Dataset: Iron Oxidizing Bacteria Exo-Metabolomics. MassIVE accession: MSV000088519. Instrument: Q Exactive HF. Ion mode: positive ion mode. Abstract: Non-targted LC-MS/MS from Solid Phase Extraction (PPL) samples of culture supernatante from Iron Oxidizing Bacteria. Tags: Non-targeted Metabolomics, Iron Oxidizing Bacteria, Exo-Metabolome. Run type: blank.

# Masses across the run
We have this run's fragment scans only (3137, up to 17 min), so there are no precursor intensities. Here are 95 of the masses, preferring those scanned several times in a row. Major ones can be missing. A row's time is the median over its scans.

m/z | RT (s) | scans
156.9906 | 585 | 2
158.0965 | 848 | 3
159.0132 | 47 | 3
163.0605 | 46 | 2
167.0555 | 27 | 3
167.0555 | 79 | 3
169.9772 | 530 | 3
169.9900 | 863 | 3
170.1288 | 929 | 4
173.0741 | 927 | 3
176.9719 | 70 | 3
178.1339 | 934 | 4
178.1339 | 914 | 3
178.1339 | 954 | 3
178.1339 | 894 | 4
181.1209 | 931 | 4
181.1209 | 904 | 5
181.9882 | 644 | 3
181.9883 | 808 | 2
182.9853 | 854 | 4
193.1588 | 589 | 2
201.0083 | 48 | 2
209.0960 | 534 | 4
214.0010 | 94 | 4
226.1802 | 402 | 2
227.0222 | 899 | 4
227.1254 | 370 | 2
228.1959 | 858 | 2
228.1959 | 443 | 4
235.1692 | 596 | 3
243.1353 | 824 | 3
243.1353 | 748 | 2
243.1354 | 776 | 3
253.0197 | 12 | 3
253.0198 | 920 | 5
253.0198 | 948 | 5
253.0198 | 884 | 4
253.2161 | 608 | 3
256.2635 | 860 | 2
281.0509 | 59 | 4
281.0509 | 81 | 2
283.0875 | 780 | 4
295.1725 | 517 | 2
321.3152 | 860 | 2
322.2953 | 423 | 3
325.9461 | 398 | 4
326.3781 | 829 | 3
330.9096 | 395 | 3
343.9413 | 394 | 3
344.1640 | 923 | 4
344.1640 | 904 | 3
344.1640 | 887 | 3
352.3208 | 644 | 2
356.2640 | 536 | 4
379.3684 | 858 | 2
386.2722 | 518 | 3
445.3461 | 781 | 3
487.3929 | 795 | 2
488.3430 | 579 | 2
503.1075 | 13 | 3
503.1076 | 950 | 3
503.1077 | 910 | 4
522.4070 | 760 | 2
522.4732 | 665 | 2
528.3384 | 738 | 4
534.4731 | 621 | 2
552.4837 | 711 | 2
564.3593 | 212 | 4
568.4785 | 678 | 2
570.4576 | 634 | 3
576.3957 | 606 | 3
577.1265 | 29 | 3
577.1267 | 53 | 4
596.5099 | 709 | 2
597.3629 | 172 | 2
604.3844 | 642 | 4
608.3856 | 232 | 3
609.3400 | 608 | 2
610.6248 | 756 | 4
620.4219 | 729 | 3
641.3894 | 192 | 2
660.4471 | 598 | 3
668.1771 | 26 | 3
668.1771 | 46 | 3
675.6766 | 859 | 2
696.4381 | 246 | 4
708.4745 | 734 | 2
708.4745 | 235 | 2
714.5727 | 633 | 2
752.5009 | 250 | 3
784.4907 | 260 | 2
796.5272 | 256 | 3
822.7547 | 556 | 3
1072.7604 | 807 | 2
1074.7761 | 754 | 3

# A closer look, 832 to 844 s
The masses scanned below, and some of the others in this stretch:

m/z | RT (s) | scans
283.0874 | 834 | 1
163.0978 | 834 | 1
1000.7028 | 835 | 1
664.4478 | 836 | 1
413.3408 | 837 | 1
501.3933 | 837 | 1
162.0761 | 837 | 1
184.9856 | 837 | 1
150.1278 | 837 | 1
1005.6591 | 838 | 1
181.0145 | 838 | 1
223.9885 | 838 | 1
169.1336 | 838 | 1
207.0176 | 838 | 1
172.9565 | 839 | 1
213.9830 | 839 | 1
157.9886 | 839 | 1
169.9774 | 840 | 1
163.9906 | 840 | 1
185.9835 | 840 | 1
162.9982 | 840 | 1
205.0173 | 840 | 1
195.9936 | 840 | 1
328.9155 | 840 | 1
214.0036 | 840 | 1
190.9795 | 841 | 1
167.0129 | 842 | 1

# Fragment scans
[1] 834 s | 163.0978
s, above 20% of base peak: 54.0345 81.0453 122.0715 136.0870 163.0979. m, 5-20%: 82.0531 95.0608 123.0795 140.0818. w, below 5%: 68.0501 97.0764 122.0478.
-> Ion formula C8H11N4+; adduct and structure open.
Peak assignments: 163.0979: C8H11N4+ precursor; 136.0870: C7H10N3+ (HCN lost); 122.0715: C6H8N3+ (C2H3N lost); 95.0608: C5H7N2+ (C3H4N2 lost); 81.0453: C4H5N2+ (C4H6N2 lost); 54.0345: C3H4N+

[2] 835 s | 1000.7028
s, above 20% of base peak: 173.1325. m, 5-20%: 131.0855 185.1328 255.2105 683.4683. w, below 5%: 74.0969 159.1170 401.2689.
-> Best ion formula, uncertain: C65H94NO7+.
Peak assignments: 683.4683: C45H63O5+; 185.1328: C14H17+; 173.1325: C13H17+; 131.0855: C10H11+

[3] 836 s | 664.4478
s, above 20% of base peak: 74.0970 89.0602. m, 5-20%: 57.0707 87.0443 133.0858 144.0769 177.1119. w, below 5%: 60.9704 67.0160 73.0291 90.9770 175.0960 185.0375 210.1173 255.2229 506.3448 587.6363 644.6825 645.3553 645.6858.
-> By mass alone: 144.0769 C5H10N3O2+, 89.0602 C4H9O2+, 87.0443 C4H7O2+, 74.0970 C4H12N+. Possible markers: 89.0602 (polyethylene glycol unit). No confident formula. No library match.

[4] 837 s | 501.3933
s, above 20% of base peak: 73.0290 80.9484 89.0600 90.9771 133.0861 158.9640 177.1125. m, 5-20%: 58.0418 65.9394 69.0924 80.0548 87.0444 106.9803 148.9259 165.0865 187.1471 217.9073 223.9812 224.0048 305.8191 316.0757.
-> By mass alone: 133.0861 C6H13O3+, 89.0600 C4H9O2+, 87.0444 C4H7O2+, 73.0290 C3H5O2+. Possible markers: 133.0861 (polyethylene glycol unit), 89.0600 (polyethylene glycol unit). No confident formula. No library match.

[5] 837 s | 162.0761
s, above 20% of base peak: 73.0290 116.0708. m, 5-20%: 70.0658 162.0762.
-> Ion formula C6H12NO4+; adduct and structure open.
Peak assignments: 162.0762: C6H12NO4+ precursor; 116.0708: C5H10NO2+ (CH2O2 lost); 73.0290: C3H5O2+ (C3H7NO2 lost); 70.0658: C4H8N+ (C2H4O4 lost)

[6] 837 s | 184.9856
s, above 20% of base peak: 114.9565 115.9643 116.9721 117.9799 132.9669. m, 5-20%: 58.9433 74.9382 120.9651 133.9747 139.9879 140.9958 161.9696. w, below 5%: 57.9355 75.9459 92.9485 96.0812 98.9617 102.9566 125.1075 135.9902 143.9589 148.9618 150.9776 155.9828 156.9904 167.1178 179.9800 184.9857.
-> Likely inorganic or metal-containing ion.

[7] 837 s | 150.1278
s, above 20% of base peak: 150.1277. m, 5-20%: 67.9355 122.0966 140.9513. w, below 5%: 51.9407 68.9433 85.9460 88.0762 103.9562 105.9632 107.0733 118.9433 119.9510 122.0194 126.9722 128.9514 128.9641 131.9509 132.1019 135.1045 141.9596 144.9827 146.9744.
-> Best ion formula, uncertain: C10H16N+. This spectrum alone may not be enough to confirm it.

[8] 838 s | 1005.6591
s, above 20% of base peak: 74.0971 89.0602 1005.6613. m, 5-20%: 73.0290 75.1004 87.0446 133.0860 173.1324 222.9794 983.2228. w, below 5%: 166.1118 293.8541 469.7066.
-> By mass alone: 133.0860 C6H13O3+, 89.0602 C4H9O2+, 87.0446 C4H7O2+, 74.0971 C4H12N+, 73.0290 C3H5O2+. Possible markers: 133.0860 (polyethylene glycol unit), 89.0602 (polyethylene glycol unit). No confident formula. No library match.

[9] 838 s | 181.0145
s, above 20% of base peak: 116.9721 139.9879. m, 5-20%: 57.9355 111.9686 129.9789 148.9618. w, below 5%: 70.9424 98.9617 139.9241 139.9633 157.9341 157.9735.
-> Likely inorganic or metal-containing ion.

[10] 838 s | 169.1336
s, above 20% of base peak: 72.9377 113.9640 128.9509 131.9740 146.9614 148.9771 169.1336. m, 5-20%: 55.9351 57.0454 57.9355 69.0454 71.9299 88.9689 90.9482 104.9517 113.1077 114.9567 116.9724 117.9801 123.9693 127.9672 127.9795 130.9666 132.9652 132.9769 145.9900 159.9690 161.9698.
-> By mass alone: 113.1077 C6H13N2+, 69.0454 C3H5N2+, 57.0454 C2H5N2+. No confident formula. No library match.

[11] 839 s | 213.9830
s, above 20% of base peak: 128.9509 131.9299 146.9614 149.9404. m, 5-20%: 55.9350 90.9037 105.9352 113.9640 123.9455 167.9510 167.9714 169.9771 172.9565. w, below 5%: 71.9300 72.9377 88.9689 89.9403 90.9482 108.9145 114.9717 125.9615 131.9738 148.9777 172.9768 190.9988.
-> Likely inorganic or metal-containing ion.

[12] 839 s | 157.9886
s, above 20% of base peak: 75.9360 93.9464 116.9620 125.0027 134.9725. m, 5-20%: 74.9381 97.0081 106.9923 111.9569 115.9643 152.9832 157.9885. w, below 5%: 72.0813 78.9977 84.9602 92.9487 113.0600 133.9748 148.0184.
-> Likely inorganic or metal-containing ion.

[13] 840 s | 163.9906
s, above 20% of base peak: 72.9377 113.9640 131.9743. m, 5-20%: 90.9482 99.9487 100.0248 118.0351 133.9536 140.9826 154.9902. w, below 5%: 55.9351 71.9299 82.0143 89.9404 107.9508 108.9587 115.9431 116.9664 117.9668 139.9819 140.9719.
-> Probably not a sample metabolite as such: iron adduct ion, FeC5H6N3+.

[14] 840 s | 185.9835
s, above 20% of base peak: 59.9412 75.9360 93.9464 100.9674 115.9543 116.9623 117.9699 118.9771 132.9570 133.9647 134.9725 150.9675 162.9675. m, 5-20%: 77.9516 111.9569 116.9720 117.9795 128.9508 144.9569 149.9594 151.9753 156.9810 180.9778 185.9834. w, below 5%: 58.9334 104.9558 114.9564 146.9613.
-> Likely inorganic or metal-containing ion.

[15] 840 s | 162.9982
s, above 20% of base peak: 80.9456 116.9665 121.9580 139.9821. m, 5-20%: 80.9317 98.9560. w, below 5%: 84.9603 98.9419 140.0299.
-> Likely inorganic or metal-containing ion.

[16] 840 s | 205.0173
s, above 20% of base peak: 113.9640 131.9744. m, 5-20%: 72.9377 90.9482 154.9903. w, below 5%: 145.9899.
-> Likely inorganic or metal-containing ion.

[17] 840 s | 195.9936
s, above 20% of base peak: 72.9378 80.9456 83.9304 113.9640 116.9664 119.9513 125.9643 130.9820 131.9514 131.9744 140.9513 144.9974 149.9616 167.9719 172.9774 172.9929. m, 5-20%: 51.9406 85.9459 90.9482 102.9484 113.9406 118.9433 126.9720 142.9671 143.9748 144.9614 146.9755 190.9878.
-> Likely inorganic or metal-containing ion.

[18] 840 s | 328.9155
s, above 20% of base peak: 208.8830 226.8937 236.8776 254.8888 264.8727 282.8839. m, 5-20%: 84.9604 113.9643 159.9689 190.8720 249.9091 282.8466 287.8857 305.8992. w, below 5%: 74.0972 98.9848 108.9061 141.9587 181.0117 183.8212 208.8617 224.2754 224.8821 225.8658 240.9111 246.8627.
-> Likely inorganic or metal-containing ion.

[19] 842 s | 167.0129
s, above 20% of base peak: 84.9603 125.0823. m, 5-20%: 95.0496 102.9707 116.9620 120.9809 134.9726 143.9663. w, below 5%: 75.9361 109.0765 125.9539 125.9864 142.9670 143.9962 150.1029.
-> Likely inorganic or metal-containing ion.

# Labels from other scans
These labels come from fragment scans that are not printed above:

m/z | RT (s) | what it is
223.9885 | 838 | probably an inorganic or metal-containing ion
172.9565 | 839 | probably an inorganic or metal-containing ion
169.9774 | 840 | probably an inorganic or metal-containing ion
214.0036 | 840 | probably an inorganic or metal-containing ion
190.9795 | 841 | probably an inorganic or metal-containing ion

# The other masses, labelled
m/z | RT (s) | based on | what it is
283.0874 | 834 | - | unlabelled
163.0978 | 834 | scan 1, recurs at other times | C8H11N4+ (perhaps background, or a peak's tail)
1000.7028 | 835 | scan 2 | tentatively C65H94NO7+
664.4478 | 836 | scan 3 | unlabelled
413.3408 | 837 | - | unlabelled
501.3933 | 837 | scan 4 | unlabelled
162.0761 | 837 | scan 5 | C6H12NO4+
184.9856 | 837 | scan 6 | probably an inorganic or metal-containing ion
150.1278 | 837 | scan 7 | tentatively C10H16N+
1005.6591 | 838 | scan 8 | unlabelled
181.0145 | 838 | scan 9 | probably an inorganic or metal-containing ion
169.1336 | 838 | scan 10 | unlabelled
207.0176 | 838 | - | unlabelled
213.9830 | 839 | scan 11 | probably an inorganic or metal-containing ion
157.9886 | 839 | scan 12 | probably an inorganic or metal-containing ion
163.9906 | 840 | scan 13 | probably an iron adduct ion
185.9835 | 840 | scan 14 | probably an inorganic or metal-containing ion
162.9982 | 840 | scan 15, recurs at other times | probably an inorganic or metal-containing ion (perhaps background, or a peak's tail)
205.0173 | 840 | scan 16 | probably an inorganic or metal-containing ion
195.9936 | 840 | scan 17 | probably an inorganic or metal-containing ion
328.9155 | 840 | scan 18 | probably an inorganic or metal-containing ion
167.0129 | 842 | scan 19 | probably an inorganic or metal-containing ion